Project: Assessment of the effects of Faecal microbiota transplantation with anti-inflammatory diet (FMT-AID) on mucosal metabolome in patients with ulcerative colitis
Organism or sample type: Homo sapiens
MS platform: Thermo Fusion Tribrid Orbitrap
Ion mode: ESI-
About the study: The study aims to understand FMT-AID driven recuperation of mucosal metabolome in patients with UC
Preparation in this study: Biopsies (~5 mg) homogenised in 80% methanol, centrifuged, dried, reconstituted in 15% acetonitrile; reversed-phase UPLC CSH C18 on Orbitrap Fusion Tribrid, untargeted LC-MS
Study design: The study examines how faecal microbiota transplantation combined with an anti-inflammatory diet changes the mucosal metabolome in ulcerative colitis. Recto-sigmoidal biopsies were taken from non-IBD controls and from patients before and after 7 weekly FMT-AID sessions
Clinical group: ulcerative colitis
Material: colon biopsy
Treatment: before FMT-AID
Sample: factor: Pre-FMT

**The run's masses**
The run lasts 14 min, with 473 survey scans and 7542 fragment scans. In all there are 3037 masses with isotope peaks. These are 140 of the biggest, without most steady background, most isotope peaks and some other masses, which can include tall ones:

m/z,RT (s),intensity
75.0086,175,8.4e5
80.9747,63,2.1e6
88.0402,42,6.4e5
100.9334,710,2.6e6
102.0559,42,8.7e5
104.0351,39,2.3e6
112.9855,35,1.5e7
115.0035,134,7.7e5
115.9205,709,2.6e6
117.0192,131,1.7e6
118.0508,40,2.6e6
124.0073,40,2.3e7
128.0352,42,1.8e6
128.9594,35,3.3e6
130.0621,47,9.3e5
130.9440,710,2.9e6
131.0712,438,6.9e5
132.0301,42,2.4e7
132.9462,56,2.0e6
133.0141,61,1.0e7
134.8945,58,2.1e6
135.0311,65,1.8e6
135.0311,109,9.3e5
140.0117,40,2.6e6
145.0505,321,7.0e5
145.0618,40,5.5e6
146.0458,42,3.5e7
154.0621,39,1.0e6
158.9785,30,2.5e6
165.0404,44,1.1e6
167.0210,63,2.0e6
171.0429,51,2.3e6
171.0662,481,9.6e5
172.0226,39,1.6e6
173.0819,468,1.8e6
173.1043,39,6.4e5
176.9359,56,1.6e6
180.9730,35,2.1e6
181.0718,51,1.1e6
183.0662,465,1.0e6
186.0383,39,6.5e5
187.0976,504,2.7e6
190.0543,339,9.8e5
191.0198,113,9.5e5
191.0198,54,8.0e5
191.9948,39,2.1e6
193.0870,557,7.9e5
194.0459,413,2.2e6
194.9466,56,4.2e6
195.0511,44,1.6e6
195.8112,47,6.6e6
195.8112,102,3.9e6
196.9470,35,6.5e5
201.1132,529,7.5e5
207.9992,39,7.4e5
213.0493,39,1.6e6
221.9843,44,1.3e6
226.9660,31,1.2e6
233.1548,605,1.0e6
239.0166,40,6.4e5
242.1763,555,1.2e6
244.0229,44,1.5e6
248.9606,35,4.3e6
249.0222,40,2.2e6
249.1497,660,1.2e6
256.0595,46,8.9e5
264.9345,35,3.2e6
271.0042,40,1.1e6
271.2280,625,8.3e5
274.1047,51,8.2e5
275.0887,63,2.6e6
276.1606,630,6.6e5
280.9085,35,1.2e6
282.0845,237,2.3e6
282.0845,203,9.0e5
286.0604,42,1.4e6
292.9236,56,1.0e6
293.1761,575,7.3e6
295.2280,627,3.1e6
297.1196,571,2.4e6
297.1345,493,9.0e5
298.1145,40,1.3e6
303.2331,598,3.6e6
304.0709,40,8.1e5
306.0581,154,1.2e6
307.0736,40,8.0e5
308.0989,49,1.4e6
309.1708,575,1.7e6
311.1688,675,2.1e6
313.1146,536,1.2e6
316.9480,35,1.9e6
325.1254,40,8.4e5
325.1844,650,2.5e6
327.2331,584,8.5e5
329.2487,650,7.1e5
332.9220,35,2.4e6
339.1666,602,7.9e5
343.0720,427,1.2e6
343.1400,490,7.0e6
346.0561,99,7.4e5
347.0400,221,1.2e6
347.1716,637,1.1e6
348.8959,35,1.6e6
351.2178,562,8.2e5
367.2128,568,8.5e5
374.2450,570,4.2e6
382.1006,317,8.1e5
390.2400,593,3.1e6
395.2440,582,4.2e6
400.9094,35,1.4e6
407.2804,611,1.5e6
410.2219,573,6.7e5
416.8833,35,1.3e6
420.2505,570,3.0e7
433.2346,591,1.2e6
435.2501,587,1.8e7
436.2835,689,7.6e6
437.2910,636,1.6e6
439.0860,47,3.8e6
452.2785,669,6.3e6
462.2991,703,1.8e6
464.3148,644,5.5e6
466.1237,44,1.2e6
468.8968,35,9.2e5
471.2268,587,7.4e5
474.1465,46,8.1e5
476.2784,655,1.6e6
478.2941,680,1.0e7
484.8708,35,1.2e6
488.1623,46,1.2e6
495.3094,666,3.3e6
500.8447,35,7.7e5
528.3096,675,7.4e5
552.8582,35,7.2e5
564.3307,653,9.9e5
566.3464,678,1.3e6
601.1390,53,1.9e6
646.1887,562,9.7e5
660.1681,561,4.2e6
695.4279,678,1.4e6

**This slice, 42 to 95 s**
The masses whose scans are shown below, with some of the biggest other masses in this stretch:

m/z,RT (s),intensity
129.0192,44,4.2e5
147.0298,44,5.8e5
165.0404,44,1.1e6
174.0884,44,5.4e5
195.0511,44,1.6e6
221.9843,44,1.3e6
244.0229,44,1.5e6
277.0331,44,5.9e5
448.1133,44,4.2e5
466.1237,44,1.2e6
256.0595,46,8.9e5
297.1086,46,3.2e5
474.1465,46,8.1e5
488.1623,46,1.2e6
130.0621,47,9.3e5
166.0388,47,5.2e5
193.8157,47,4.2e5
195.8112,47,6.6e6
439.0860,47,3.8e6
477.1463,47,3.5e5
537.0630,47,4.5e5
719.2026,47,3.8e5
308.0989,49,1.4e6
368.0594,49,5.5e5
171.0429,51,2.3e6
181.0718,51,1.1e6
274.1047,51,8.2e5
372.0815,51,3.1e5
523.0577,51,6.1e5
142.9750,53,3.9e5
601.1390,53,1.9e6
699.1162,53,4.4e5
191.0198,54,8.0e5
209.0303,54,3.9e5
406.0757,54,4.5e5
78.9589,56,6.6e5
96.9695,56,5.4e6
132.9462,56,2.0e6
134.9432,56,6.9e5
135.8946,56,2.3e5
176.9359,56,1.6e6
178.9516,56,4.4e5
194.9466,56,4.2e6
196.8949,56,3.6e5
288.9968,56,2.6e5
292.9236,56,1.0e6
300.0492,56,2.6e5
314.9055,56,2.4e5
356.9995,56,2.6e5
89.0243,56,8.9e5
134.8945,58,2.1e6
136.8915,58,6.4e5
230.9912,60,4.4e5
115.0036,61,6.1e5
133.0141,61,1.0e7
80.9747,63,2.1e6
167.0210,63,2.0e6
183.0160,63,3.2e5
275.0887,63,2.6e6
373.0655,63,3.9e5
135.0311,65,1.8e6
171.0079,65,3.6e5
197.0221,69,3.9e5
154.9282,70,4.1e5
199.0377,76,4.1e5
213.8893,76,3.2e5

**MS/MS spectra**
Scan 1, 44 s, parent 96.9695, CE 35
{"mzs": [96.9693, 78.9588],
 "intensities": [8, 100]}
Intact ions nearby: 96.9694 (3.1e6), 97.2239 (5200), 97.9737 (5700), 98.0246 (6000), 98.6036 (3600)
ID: Ion formula H2O4P-; adduct and structure open. May be an in-source fragment.

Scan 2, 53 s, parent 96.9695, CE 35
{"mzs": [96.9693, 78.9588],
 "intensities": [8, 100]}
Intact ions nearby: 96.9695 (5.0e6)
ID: Ion formula H2O4P-; adduct and structure open. May be an in-source fragment.

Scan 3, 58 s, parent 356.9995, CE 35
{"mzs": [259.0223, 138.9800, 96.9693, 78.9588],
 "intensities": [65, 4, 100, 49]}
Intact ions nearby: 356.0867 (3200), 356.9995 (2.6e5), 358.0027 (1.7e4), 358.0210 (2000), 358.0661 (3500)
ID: Ion formula C6H15O13P2-; adduct and structure open.

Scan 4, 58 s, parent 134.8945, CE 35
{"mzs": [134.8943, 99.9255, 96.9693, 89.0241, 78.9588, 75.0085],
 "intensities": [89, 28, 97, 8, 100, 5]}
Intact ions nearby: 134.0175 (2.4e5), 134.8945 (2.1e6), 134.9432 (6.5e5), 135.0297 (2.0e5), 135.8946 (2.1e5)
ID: Reads as inorganic or metal-containing ion.

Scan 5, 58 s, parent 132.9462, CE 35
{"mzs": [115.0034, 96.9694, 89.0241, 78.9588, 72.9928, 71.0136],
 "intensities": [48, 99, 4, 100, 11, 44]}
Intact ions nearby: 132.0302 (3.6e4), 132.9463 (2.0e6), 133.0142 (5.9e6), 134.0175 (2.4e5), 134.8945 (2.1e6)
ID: Reads as inorganic or metal-containing ion. The spectrum may be mixed.

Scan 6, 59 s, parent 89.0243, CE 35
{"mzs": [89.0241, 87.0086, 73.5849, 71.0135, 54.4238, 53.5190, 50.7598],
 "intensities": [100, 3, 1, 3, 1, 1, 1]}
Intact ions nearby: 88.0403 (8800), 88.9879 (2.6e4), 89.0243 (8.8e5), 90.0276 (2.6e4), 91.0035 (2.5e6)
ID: Losses from the precursor: H2O to 71.0135. Ion formula C3H5O3-; adduct and structure open. This scan alone may not settle the call.

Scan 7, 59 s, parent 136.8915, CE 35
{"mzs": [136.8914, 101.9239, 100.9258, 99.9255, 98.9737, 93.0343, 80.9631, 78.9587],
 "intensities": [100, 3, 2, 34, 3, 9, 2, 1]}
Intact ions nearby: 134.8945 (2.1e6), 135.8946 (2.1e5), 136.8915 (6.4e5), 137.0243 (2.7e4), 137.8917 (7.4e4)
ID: Reads as inorganic or metal-containing ion.

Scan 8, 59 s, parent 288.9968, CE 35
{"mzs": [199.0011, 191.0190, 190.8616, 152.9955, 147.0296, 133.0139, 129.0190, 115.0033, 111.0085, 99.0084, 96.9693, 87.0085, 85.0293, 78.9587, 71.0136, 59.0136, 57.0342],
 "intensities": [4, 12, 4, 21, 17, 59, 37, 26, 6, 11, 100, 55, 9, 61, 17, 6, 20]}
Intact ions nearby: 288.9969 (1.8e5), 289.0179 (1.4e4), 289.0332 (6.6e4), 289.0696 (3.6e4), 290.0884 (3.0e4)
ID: Ion C6H10O11P-, likely [M-H]- of C6H11O11P; structure open.
Chance of each structure for C6H11O11P [M-H]-:
- 0.24 2,3,4-trihydroxy-5-phosphonooxyhexanedioic acid, O=C(O)C(O)C(O)C(O)C(OP(=O)(O)O)C(=O)O
- 0.11 2,3,5-trihydroxy-4-phosphonooxyadipic acid, O=C(O)C(O)C(O)C(OP(=O)(O)O)C(O)C(=O)O
- 0.65 other

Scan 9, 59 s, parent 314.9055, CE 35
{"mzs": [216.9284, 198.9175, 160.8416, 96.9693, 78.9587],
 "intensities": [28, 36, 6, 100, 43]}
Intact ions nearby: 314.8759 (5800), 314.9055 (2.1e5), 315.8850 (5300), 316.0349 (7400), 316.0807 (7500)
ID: Reads as inorganic or metal-containing ion.

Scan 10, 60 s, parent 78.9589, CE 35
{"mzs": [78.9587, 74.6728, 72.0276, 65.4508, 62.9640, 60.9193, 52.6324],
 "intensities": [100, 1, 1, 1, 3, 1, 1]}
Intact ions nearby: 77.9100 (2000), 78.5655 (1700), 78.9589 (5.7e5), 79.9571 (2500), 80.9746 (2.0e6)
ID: This mass peaks at the same time as that of scan 1, which has this ion among its fragments, so it may be a piece broken off in the ion source. Going by this scan only: Ion formula O3P-; adduct and structure open. May be an in-source fragment.

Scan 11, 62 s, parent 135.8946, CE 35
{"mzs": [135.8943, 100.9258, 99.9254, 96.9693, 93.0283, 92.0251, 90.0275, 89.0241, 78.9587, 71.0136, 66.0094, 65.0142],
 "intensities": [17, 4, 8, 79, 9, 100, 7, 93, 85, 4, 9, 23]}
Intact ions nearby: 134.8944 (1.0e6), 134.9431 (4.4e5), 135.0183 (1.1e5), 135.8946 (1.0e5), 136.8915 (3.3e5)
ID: Reads as inorganic or metal-containing ion. This scan alone may not settle the call.

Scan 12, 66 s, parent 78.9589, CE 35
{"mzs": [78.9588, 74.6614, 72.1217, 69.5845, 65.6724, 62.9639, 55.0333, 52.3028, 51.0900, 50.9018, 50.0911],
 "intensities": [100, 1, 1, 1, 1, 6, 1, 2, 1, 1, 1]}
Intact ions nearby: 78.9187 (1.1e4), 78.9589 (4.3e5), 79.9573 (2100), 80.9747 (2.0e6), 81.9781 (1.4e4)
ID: This mass peaks at the same time as that of scan 1, which has this ion among its fragments, so it may be a piece broken off in the ion source. Going by this scan only: Ion formula O3P-; adduct and structure open. May be an in-source fragment.

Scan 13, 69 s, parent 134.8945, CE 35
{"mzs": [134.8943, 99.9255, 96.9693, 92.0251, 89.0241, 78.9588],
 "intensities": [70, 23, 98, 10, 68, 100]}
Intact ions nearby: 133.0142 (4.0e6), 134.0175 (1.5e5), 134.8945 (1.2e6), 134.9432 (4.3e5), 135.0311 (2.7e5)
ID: Reads as inorganic or metal-containing ion.

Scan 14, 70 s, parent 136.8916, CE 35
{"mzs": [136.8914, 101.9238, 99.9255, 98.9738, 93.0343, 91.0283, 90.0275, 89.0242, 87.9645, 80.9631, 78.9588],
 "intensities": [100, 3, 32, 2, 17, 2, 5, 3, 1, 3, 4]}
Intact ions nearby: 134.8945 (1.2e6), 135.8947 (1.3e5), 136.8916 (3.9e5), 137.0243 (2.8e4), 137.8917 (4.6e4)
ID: Reads as inorganic or metal-containing ion.

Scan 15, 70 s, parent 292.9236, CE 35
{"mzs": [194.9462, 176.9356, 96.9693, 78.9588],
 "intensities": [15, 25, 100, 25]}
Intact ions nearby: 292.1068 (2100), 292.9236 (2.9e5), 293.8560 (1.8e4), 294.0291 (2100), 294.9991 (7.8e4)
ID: Reads as inorganic or metal-containing ion.

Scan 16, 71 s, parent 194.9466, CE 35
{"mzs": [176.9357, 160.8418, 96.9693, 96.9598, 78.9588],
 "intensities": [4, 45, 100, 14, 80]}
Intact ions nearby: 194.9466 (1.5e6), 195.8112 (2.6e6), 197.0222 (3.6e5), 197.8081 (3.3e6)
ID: Reads as inorganic or metal-containing ion.

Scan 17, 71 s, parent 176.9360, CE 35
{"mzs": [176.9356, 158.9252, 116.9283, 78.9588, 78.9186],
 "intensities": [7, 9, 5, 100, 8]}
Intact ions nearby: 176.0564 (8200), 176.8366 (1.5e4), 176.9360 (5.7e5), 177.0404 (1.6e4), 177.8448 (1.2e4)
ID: Reads as inorganic or metal-containing ion. This scan alone may not settle the call.

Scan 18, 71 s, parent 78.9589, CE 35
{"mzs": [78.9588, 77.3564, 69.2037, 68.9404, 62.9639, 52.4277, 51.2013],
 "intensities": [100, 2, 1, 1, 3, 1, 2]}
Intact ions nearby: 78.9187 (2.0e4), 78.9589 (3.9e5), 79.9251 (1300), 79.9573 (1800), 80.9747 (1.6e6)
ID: This mass peaks at the same time as that of scan 1, whose fragments include this mass, so it may be a piece broken off in the ion source. Going by this scan only: Ion formula O3P-; adduct and structure open. May be an in-source fragment.

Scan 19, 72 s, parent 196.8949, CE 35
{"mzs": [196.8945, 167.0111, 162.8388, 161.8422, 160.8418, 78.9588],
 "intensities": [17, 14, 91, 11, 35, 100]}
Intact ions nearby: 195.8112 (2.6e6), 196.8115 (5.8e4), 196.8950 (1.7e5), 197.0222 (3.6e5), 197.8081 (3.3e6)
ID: Reads as inorganic or metal-containing ion. The spectrum may be mixed.

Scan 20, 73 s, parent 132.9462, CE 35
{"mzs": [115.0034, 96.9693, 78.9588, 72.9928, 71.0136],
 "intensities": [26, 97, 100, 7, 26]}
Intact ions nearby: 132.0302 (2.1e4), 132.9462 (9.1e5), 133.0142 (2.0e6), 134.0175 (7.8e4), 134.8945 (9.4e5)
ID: Reads as inorganic or metal-containing ion. The spectrum may be mixed.

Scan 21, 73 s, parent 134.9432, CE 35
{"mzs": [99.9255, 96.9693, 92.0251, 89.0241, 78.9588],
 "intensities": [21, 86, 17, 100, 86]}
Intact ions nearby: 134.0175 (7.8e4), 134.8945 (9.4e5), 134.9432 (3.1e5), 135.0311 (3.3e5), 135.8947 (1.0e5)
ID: Reads as inorganic or metal-containing ion. This scan alone may not settle the call. The spectrum may be mixed.

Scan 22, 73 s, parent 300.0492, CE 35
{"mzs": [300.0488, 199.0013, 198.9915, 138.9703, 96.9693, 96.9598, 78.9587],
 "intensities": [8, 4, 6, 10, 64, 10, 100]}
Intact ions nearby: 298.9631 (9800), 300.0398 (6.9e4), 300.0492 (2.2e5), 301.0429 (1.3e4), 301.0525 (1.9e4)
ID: Losses from the precursor: C8H13NO5 to 96.9693. Tentatively N-Acetyl-D-Glucosamine 6-Phosphate, CC(=O)NC1C(O)OC(COP(=O)(O)O)C(O)C1O (C8H16NO9P, [M-H]-). Likely class: Organooxygen compounds.
Chance of each structure for C8H16NO9P [M-H]-:
- 0.60 N-Acetyl-D-Glucosamine 6-Phosphate, CC(=O)NC1C(O)OC(COP(=O)(O)O)C(O)C1O
- 0.07 CC(=O)NC(C=O)C(O)C(O)C(O)COP(=O)(O)O
- 0.33 other

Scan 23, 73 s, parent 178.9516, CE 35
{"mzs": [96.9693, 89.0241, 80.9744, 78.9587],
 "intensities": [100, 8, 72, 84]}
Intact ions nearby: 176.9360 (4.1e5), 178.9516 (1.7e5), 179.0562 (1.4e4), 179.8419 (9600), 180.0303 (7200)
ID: Reads as inorganic or metal-containing ion.

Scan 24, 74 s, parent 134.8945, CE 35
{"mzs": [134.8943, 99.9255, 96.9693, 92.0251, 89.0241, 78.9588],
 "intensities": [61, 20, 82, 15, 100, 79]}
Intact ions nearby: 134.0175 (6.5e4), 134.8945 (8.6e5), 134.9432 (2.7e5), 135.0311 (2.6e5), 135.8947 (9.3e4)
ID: Reads as inorganic or metal-containing ion.

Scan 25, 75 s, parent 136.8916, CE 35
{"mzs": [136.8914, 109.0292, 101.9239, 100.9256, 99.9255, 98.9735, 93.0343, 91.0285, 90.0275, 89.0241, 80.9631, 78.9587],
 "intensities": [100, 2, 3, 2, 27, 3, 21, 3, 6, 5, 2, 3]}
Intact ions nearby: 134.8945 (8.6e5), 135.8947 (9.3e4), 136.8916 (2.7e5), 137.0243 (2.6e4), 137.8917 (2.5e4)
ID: Reads as inorganic or metal-containing ion.

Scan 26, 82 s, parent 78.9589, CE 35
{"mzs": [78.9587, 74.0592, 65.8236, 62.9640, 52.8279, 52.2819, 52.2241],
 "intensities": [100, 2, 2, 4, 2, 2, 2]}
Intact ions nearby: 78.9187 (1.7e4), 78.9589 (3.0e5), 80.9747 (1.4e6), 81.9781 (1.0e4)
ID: This mass peaks at the same time as that of scan 1, whose fragments include this mass, so it may be a piece broken off in the ion source. From this scan alone: Ion formula O3P-; adduct and structure open. May be an in-source fragment.

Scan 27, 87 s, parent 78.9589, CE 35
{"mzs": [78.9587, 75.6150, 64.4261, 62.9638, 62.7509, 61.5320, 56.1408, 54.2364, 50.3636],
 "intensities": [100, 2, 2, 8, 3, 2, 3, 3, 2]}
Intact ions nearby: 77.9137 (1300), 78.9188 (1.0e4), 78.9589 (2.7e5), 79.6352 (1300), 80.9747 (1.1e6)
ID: This mass peaks at the same time as that of scan 1, whose fragments include this mass, so it may be a piece formed before the scan. From this scan alone: Ion formula O3P-; adduct and structure open. May be an in-source fragment.

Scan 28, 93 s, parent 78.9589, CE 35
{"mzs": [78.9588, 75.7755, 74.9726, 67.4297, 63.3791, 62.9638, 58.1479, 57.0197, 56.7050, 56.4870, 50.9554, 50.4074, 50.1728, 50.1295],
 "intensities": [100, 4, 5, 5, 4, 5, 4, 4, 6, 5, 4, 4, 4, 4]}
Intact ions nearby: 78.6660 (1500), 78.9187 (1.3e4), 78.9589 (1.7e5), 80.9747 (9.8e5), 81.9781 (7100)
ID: This mass peaks at the same time as that of scan 1, which has this ion among its fragments, so it may be a piece formed before the scan. Going by this scan only: Ion formula O3P-; adduct and structure open. May be an in-source fragment.

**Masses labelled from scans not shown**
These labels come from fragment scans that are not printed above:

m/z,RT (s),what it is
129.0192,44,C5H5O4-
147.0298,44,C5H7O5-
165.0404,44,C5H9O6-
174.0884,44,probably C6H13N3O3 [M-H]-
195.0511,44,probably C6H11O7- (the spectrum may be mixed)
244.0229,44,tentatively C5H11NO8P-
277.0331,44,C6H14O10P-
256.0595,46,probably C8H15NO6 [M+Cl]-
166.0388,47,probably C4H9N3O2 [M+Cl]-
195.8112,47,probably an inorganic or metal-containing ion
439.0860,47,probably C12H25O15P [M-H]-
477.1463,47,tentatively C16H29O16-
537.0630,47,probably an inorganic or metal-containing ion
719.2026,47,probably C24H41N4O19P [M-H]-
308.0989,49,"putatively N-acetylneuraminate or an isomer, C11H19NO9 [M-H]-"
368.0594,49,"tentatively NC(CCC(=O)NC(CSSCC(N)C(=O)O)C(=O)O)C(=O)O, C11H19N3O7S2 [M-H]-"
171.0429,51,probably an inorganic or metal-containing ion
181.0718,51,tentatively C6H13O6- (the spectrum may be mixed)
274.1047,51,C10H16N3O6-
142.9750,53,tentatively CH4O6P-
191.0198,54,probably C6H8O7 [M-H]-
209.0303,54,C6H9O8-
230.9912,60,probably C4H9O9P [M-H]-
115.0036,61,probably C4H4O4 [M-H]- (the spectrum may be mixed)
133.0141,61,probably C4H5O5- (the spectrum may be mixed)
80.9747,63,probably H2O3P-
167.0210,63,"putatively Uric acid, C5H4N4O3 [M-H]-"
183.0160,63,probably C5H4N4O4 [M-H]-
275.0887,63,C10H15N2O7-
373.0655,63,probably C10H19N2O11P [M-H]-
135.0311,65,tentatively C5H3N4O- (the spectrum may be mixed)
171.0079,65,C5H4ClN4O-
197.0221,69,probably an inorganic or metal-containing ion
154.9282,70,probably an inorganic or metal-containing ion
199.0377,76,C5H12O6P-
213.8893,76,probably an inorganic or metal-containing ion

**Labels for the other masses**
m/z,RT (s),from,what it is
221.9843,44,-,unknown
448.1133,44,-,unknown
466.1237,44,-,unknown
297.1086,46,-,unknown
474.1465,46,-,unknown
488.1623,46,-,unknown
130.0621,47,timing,probably [M-H]- of the molecule that gives 166.0388 (C4H9N3O2)
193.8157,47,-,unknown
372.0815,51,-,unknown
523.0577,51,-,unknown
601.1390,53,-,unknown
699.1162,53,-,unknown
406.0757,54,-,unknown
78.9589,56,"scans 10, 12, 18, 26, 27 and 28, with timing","O3P-, probably an in-source fragment of the molecule that gives 96.9695 (H2O4P-)"
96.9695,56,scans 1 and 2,probably H2O4P-
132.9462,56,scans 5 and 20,probably an inorganic or metal-containing ion
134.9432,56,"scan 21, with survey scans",probably an isotope peak of 132.9462
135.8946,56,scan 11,probably an inorganic or metal-containing ion
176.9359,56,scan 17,probably an inorganic or metal-containing ion
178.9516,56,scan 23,probably an inorganic or metal-containing ion
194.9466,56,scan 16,probably an inorganic or metal-containing ion
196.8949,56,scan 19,probably an inorganic or metal-containing ion
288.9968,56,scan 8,probably C6H11O11P [M-H]-
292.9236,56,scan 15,probably an inorganic or metal-containing ion
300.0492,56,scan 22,"tentatively N-Acetyl-D-Glucosamine 6-Phosphate, C8H16NO9P [M-H]-"
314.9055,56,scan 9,probably an inorganic or metal-containing ion
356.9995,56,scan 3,C6H15O13P2-
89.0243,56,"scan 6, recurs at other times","probably C3H5O3- (perhaps background, or a peak's tail)"
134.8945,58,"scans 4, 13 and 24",probably an inorganic or metal-containing ion
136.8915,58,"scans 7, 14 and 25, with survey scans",probably an isotope peak of 134.8945

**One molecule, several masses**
- At 47 s, 2 masses probably come from one molecule, C4H9N3O2: 166.0388 [M+Cl]- and 130.0621 [M-H]-.